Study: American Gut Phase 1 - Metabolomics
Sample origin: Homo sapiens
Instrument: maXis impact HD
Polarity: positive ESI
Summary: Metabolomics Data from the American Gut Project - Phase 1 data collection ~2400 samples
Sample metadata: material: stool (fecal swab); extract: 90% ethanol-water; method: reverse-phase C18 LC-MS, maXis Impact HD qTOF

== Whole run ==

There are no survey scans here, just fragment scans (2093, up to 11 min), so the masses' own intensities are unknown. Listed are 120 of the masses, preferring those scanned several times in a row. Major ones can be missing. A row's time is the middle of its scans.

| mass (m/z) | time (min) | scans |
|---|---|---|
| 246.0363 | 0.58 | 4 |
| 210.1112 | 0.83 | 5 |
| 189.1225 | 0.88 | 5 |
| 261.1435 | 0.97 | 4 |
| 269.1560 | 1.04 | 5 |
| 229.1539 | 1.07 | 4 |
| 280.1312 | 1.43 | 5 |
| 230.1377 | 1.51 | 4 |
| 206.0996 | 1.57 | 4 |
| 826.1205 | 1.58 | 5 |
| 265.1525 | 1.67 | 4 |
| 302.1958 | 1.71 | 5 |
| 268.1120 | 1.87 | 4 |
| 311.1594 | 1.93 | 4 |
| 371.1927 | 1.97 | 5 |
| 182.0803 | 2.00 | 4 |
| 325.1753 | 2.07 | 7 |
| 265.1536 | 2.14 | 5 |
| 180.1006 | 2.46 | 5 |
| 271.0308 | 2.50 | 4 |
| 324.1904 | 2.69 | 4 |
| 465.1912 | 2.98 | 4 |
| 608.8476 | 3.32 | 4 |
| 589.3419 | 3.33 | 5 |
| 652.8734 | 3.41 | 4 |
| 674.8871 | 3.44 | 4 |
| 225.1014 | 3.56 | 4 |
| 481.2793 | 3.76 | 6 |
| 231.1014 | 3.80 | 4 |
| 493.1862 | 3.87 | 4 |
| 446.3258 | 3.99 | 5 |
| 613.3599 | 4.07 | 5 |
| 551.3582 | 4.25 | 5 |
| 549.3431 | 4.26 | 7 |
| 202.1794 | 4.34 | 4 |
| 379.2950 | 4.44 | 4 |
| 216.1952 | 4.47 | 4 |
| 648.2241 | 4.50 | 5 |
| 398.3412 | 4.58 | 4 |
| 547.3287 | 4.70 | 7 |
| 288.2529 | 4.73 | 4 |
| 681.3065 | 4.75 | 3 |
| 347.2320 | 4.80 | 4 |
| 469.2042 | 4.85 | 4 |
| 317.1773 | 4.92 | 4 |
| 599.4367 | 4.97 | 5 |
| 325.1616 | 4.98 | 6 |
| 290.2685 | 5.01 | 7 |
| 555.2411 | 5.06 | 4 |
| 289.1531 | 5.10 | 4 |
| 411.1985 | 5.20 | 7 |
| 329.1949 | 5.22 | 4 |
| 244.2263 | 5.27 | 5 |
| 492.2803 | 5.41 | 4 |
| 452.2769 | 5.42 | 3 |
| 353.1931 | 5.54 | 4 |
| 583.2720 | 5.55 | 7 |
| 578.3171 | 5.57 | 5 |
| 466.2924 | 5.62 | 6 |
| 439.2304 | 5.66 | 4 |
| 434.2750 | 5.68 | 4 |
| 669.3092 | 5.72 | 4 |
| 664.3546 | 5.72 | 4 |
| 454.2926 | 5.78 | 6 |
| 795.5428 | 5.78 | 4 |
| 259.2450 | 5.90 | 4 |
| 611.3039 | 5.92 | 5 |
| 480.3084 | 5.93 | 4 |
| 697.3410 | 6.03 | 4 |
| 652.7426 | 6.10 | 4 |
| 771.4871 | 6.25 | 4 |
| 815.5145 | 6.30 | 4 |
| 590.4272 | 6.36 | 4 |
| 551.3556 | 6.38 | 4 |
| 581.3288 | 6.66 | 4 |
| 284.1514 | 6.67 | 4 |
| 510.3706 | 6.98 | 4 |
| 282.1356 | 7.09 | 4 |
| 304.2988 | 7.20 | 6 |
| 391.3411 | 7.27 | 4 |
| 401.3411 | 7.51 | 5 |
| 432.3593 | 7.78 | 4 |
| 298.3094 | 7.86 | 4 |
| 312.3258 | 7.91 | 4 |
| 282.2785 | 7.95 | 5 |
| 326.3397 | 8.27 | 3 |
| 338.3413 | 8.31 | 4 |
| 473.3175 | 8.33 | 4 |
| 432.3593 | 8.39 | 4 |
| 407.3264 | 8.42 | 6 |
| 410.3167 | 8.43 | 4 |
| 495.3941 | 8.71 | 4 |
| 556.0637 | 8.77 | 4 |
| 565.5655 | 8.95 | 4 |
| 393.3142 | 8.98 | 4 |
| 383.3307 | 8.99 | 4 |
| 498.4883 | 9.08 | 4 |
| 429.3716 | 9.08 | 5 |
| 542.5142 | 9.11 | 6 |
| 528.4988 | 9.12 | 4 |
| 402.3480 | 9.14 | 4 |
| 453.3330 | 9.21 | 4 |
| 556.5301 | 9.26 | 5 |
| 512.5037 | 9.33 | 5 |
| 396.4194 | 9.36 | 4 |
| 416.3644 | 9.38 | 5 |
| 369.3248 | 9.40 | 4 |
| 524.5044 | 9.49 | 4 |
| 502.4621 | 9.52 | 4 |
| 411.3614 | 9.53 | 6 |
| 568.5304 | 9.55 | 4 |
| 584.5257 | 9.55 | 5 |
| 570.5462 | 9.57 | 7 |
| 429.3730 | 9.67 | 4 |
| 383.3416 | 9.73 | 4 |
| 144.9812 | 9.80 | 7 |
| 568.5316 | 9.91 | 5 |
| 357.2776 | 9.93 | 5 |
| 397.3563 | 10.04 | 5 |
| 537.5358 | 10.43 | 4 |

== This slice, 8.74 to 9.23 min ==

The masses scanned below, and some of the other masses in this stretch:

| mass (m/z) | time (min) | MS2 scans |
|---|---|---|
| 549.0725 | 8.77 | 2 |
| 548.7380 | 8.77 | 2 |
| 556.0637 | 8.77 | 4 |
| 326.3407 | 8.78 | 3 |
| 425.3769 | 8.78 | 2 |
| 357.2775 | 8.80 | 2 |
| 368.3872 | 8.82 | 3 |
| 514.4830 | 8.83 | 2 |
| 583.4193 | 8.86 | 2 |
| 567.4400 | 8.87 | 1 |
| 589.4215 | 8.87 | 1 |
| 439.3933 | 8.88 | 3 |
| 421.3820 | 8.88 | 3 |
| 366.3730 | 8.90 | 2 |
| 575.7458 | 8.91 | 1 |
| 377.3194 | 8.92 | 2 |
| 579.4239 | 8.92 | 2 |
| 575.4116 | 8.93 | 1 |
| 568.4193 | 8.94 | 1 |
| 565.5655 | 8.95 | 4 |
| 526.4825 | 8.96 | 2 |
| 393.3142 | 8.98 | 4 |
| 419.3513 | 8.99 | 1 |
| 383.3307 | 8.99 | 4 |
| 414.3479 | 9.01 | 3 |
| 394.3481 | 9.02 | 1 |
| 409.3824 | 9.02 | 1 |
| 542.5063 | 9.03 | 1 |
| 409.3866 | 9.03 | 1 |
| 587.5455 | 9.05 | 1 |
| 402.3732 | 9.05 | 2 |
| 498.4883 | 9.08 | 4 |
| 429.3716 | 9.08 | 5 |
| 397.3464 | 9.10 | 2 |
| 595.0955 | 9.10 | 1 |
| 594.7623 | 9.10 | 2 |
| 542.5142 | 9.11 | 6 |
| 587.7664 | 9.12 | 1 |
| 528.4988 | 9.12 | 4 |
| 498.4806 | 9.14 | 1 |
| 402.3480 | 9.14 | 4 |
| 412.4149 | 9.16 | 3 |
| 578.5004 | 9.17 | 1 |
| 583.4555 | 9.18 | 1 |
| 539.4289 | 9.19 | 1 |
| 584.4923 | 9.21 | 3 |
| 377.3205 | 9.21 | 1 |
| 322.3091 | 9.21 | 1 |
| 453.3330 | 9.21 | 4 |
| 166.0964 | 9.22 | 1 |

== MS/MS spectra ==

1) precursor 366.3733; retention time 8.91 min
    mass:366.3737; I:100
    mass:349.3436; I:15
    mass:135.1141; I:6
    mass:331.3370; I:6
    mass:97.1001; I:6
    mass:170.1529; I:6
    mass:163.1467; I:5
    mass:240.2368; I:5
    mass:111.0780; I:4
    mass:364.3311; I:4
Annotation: Probably FA 24:1 amide, C24H47NO, as [M+H]+.

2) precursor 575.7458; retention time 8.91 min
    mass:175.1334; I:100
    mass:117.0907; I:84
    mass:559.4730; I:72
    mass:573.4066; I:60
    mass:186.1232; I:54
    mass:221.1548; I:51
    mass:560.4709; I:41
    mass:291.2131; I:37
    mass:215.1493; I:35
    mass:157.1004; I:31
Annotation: Low-mass fragments fit 157.1004 C12H13+.

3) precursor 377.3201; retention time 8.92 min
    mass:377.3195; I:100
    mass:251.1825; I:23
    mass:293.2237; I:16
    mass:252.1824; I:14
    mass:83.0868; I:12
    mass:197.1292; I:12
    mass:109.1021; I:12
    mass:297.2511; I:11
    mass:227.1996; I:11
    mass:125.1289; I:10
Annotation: Best ion formula, uncertain: C28H41+.

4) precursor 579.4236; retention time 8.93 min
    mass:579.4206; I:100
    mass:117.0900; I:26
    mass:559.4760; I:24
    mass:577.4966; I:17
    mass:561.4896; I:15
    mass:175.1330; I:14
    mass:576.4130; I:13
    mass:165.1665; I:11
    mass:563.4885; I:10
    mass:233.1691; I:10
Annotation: Best ion formula, uncertain: C34H59O7+.

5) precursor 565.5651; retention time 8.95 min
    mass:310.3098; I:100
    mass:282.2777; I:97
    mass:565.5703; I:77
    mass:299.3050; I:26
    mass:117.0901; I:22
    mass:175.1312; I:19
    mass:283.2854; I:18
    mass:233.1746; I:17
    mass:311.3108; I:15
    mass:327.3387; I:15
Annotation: Candidate ion formulas, none certain: C36H73N2O2+, score 0.39.

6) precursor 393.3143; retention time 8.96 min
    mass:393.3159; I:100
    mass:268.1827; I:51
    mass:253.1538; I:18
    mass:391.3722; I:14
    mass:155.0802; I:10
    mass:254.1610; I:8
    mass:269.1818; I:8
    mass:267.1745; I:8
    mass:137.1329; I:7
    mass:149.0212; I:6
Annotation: Best ion formula, uncertain: C28H41O+.

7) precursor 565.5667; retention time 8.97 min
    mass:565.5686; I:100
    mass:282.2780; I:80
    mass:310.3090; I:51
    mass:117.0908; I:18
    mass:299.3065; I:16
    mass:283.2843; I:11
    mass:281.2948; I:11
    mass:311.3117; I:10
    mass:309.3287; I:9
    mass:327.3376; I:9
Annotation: [M+H]+ of C36H72N2O2; probably N-[2-(hexadecanoylamino)ethyl]octadecanamide, CCCCCCCCCCCCCCCCCC(=O)NCCNC(=O)CCCCCCCCCCCCCCC or a near isomer. (p = 0.77). Likely class: Fatty Acyls.
Peak formulas, by exact mass:
117.0908 = C6H13O2+
281.2948 = C18H37N2+
282.2780 = C18H36NO+
299.3065 = C18H39N2O+
310.3090 = C20H40NO+
327.3376 = C20H43N2O+
565.5686 = C36H73N2O2+ precursor

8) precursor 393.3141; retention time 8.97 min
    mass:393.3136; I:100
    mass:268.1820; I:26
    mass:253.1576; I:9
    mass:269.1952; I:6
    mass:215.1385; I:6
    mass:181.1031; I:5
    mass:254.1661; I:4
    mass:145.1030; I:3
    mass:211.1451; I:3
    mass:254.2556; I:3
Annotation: Best ion formula, uncertain: C28H41O+. (p = 0.69).
Chance of each structure for C28H40O [M+H]+:
Ergosta-4,6,8(14),22-tetraen-3-one, CC(C)C(C)C=CC(C)C1CCC2=C3C=CC4=CC(=O)CCC4(C)C3CCC21C: 0.46
C=C(C=CC(C)C1CCC2C3=CC=C4CCCCC4(C)C3CCC21C)C(C)C=O: 0.05
something else: 0.49
Peak formulas, by exact mass:
253.1576 = C18H21O+
393.3136 = C28H41O+ precursor

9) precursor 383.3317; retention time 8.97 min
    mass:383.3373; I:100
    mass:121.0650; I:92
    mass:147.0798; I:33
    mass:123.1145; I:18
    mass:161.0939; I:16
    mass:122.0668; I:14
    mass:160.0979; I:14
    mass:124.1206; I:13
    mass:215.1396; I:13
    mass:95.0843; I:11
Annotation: Candidate ion formulas, none certain: C27H43O+, score 0.53. Assuming C27H43O+: fragment formulas: 161.0939 C11H13O+, 147.0798 C10H11O+, 121.0650 C8H9O+, 95.0843 C7H11+.

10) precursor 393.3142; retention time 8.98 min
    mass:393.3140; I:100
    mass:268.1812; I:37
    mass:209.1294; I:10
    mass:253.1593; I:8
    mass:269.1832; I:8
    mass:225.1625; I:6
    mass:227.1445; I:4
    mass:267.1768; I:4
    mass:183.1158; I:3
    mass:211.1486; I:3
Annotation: Best ion formula, uncertain: C28H41O+. (p = 0.70).
Chance of each structure for C28H40O [M+H]+:
CC(C)C(C)C=CC(C)C1CCC2C3=CC=C4C=C(O)CCC4(C)C3=CCC21C: 0.19
CCCC1CCC(c2ccc(-c3ccc(CCCCCO)cc3CC)cc2)CC1: 0.03
something else: 0.78
Peak formulas, by exact mass:
183.1158 = C14H15+
211.1486 = C16H19+
225.1625 = C17H21+
253.1593 = C18H21O+
393.3140 = C28H41O+ precursor

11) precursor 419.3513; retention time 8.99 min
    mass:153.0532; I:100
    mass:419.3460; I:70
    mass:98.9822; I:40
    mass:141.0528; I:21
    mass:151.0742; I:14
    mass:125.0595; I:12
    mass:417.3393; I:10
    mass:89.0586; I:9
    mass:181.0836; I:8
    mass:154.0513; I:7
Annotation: Best ion formula, uncertain: C27H47O3+. (p = 0.87).
Chance of each structure for C27H46O3 [M+H]+:
7alpha,25-dihydroxycholesterol, CC(CCCC(C)(C)O)C1CCC2C3C(O)C=C4CC(O)CCC4(C)C3CCC12C: 0.07
methyl 4-nonadecoxybenzoate, CCCCCCCCCCCCCCCCCCCOc1ccc(C(=O)OC)cc1: 0.04
something else: 0.89
Peak formulas, by exact mass:
125.0595 = C7H9O2+
141.0528 = C7H9O3+
151.0742 = C9H11O2+
153.0532 = C8H9O3+
181.0836 = C10H13O3+
419.3460 = C27H47O3+ precursor

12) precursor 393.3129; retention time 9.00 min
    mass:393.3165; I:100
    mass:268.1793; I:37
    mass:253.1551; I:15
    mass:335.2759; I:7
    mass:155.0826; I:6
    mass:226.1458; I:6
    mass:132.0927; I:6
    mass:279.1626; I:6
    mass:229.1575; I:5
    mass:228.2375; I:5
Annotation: Best ion formula, uncertain: C28H41O+. A better scan would help confirm this.

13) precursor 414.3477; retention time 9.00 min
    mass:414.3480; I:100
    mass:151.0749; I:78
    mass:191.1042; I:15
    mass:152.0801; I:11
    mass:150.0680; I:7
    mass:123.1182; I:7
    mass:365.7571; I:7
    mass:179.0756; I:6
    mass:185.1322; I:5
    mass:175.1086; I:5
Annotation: Candidate ion formulas, none certain: C24H49NO2P+, score 0.10.

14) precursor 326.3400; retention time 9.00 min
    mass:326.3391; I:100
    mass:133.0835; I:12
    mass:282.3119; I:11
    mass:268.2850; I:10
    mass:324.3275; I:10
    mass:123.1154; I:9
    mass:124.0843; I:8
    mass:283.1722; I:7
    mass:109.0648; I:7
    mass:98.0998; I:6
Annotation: Best ion formula, uncertain: C21H44NO+. A better scan would help confirm this.

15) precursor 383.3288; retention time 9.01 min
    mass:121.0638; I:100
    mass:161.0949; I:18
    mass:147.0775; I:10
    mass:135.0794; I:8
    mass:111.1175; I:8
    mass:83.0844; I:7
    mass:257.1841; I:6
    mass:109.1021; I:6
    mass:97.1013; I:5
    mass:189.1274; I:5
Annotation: Candidate ion formulas, none certain: C27H43O+, score 0.66. Assuming C27H43O+: fragments: 189.1274 C13H17O+, 161.0949 C11H13O+, 135.0794 C9H11O+, 121.0638 C8H9O+, 111.1175 C8H15+, 97.1013 C7H13+, 83.0844 C6H11+.

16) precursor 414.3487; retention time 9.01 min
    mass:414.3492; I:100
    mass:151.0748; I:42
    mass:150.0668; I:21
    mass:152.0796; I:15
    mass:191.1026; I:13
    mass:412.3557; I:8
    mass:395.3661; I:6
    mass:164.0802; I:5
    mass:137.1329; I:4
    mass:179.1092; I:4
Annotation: Low-mass fragments fit 137.1329 C10H17+.

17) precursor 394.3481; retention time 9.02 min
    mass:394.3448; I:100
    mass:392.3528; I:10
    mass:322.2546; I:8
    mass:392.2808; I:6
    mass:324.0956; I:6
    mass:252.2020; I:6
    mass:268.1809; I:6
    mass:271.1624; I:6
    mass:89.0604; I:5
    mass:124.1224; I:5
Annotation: Best ion formula, uncertain: C28H44N+. A better scan would help confirm this.

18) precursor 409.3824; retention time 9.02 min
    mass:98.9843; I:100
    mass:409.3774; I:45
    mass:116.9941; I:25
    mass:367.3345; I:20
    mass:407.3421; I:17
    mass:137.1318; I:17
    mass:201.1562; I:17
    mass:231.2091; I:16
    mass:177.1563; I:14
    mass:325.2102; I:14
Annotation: Best ion formula, uncertain: C30H49+. A better scan would help confirm this. Some main peaks are unassigned, so the spectrum may be mixed.

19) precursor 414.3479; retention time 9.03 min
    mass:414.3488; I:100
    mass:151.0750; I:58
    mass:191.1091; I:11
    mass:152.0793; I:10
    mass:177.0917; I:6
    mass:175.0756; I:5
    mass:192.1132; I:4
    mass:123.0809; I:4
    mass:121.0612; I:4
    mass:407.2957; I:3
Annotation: Low-mass fragments fit 123.0809 C8H11O+. Candidate ion formulas, none certain: C24H49NO2P+, score 0.09.

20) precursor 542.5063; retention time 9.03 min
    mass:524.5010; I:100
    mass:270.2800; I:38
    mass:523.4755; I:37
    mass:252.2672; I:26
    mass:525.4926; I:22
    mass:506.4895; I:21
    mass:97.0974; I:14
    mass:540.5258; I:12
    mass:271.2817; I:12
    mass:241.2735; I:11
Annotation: No annotation.

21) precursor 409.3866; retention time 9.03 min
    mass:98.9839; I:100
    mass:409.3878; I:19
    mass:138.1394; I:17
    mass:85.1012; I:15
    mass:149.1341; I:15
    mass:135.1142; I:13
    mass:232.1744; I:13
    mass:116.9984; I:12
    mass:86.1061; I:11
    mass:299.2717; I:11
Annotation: Low-mass fragments fit 85.1012 C6H13+.

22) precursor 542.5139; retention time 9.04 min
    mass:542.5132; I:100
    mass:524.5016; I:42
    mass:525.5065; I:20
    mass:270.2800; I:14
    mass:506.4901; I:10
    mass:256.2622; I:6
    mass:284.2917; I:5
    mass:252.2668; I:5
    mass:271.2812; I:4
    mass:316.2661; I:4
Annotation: C33H68NO4+; most likely C33H67NO4 as [M+H]+. No structure assigned. (p = 0.96).
Peak formulas, by exact mass:
252.2668 = C17H34N+
256.2622 = C16H34NO+
270.2800 = C17H36NO+
284.2917 = C18H38NO+
506.4901 = C33H64NO2+ loss of 2 H2O
524.5016 = C33H66NO3+ loss of H2O
542.5132 = C33H68NO4+ precursor

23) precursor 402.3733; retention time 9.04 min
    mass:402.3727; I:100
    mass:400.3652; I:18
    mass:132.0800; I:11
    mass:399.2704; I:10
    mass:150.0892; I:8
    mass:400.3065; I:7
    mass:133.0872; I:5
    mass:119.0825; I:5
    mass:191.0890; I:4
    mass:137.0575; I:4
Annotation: Best ion formula, uncertain: C27H48NO+. A better scan would help confirm this.

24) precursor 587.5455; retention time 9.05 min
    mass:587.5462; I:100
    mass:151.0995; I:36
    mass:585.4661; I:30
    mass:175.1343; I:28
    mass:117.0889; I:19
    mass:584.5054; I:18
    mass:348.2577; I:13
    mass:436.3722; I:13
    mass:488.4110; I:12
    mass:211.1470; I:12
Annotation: Best ion formula, uncertain: C36H72N2NaO2+. This ion alone may not settle the call.

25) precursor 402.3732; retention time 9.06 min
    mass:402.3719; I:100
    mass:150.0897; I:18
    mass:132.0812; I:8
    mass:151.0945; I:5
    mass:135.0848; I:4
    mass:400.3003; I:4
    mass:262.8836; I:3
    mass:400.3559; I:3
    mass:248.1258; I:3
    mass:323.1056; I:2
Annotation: Best ion formula, uncertain: C27H48NO+. A better scan would help confirm this.

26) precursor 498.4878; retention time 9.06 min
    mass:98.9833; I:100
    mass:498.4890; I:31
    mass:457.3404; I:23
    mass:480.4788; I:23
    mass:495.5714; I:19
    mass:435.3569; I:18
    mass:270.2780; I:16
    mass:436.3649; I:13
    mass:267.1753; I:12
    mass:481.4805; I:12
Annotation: Best ion formula, uncertain: C31H64NO3+. Some main peaks are unassigned, so the spectrum may be mixed.

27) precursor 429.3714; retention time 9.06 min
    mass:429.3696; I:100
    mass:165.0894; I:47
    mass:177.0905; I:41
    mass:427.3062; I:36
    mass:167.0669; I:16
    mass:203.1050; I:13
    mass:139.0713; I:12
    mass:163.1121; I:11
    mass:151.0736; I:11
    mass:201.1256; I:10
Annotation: Best ion formula, uncertain: C29H49O2+.

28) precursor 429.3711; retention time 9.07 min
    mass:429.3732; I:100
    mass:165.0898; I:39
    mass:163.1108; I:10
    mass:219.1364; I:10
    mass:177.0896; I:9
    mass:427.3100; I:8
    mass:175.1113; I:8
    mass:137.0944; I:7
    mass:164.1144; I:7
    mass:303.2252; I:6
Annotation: Best ion formula, uncertain: C29H49O2+. (p = 0.71).
Peak formulas, by exact mass:
137.0944 = C9H13O+
163.1108 = C11H15O+
165.0898 = C10H13O2+
175.1113 = C12H15O+
177.0896 = C11H13O2+
219.1364 = C14H19O2+
429.3732 = C29H49O2+ precursor

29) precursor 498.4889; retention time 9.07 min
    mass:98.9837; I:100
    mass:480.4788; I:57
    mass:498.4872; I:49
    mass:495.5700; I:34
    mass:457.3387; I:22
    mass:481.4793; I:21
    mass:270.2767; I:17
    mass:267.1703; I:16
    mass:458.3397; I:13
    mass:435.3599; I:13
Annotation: Best ion formula, uncertain: C31H64NO3+. Some main peaks are unassigned, so the spectrum may be mixed.

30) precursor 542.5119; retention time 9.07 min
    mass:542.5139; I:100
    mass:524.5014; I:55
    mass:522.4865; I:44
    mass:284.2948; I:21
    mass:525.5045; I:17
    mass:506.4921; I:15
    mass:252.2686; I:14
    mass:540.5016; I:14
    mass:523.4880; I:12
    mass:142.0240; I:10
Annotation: C33H68NO4+; most likely C33H67NO4 as [M+H]+. No structure assigned.

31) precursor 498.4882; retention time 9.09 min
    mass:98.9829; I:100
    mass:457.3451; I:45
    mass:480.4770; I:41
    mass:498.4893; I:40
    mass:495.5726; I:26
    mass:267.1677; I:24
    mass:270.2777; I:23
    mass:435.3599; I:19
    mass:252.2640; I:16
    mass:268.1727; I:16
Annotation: Best ion formula, uncertain: C31H64NO3+. Some main peaks are unassigned, so the spectrum may be mixed.

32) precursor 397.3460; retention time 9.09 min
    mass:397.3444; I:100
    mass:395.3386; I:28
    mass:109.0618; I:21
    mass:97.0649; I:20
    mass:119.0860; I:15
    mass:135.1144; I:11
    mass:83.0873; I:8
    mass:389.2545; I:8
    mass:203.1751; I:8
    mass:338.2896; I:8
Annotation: Best ion formula, uncertain: C28H45O+.

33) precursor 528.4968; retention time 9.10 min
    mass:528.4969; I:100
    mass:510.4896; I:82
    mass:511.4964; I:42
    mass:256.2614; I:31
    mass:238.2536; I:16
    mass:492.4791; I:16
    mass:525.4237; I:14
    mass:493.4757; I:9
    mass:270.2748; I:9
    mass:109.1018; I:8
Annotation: C32H66NO4+; most likely C32H65NO4 as [M+H]+. No structure assigned. (p = 0.94). Likely class: Sphingolipids.
Peak formulas, by exact mass:
109.1018 = C8H13+
238.2536 = C16H32N+
256.2614 = C16H34NO+
492.4791 = C32H62NO2+ loss of 2 H2O
510.4896 = C32H64NO3+ loss of H2O
528.4969 = C32H66NO4+ precursor

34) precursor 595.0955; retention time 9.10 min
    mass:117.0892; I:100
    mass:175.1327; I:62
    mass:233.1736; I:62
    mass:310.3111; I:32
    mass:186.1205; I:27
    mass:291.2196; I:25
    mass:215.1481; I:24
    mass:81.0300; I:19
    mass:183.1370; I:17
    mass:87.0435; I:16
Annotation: Low-mass fragments fit 87.0435 C4H7O2+.

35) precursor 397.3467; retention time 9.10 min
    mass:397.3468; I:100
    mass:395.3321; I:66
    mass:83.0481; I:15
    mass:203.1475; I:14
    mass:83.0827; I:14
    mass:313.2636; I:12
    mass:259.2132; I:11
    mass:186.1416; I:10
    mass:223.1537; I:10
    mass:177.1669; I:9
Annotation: Best ion formula, uncertain: C28H45O+. A better scan would help confirm this.

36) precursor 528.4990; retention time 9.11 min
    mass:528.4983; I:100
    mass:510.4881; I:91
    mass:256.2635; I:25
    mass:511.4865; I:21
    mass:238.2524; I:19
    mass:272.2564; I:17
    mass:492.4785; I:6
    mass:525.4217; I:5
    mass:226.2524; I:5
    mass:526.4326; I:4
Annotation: Tentatively the lipid Cer 32:0;O3 (C32H65NO4, [M+H]+). (p = 0.52).
Peak formulas, by exact mass:
226.2524 = C15H32N+
238.2524 = C16H32N+
256.2635 = C16H34NO+
272.2564 = C16H34NO2+
492.4785 = C32H62NO2+ loss of 2 H2O
510.4881 = C32H64NO3+ loss of H2O
528.4983 = C32H66NO4+ precursor

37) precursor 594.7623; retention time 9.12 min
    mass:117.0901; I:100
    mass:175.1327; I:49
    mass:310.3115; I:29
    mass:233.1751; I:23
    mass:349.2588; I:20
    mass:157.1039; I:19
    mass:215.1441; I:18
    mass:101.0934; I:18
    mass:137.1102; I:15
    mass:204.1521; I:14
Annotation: No annotation.

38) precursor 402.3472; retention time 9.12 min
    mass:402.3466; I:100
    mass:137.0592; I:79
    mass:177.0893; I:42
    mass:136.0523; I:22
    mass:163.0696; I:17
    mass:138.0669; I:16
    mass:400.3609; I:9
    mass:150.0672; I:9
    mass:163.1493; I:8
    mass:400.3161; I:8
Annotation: Not annotated.

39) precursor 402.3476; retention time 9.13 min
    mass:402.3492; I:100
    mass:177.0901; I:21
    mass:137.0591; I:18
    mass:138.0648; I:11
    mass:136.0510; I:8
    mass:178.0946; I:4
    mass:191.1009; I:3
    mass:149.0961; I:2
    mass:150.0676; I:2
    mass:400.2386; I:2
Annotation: Low-mass fragments fit 149.0961 C10H13O+.

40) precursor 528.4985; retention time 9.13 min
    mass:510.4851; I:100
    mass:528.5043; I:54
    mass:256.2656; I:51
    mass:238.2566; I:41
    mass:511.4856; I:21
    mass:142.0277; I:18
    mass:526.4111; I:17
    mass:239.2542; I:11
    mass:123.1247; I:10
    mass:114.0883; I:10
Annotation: Precursor loses H2O to 510.4851.

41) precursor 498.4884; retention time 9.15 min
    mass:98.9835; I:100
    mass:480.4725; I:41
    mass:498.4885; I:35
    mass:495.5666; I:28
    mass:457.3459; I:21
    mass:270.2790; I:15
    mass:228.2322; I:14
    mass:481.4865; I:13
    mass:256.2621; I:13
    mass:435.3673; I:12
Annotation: Best ion formula, uncertain: C31H64NO3+. Some main peaks are unassigned, so the spectrum may be mixed.

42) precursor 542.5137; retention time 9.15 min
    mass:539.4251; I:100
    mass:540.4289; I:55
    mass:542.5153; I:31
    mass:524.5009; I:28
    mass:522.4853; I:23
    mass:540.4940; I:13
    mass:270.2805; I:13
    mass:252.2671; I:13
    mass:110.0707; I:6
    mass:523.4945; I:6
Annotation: Best ion formula, uncertain: C33H68NO4+. Some main peaks are unassigned, so the spectrum may be mixed.

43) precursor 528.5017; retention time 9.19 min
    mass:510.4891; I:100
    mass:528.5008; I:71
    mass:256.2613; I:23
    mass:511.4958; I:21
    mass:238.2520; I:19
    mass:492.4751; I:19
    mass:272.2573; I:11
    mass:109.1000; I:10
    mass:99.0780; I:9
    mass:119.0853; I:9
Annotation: Tentatively the lipid Cer 32:0;O3 (C32H65NO4, [M+H]+). A better scan would help confirm this. (p = 0.68).
Peak formulas, by exact mass:
109.1000 = C8H13+
119.0853 = C9H11+
238.2520 = C16H32N+
256.2613 = C16H34NO+
272.2573 = C16H34NO2+
492.4751 = C32H62NO2+ loss of 2 H2O
510.4891 = C32H64NO3+ loss of H2O
528.5008 = C32H66NO4+ precursor

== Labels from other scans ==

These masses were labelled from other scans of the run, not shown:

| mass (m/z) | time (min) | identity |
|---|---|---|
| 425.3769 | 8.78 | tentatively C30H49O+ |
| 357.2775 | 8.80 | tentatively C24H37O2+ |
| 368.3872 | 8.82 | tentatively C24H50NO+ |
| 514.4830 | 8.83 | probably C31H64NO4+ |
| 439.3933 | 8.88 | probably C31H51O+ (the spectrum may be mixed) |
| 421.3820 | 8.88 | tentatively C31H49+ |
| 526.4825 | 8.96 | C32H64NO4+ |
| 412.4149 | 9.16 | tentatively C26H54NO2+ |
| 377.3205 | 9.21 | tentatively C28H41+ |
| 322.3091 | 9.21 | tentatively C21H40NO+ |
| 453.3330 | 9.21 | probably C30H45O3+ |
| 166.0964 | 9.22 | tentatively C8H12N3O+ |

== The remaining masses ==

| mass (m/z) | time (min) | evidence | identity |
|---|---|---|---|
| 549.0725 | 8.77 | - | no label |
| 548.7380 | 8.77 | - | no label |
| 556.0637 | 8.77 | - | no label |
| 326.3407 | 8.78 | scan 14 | tentatively C21H44NO+ |
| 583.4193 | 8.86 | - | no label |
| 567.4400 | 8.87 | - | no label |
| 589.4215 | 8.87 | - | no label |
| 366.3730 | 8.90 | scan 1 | likely FA 24:1 amide, C24H47NO [M+H]+, usually a lab contaminant |
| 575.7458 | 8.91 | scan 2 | no label |
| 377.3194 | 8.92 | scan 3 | tentatively C28H41+ |
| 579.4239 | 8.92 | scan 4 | tentatively C34H59O7+ |
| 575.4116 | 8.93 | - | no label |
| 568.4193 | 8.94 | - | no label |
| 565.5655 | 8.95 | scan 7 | likely N-[2-(hexadecanoylamino)ethyl]octadecanamide or an isomer, C36H72N2O2 [M+H]+, usually a lab contaminant |
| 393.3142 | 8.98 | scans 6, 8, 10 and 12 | tentatively C28H41O+ |
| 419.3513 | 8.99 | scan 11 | tentatively C27H47O3+ |
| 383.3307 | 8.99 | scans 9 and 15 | no label |
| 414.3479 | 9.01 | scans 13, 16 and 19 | no label |
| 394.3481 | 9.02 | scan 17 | tentatively C28H44N+ |
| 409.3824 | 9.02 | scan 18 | tentatively C30H49+ (the spectrum may be mixed) |
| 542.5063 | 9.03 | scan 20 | no label |
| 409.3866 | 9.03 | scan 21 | no label |
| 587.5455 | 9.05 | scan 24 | tentatively C36H72N2NaO2+ |
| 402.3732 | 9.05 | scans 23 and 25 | tentatively C27H48NO+ |
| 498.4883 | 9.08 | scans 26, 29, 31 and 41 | tentatively C31H64NO3+ (the spectrum may be mixed) |
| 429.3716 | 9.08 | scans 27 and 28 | tentatively C29H49O2+ |
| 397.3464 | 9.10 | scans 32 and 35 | tentatively C28H45O+ |
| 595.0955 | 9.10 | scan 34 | no label |
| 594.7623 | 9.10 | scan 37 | no label |
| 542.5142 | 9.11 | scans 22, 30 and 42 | probably C33H67NO4 [M+H]+ |
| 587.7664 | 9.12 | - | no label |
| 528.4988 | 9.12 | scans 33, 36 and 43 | tentatively Cer 32:0;O3, C32H65NO4 [M+H]+ |
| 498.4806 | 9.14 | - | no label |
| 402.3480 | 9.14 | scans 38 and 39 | no label |
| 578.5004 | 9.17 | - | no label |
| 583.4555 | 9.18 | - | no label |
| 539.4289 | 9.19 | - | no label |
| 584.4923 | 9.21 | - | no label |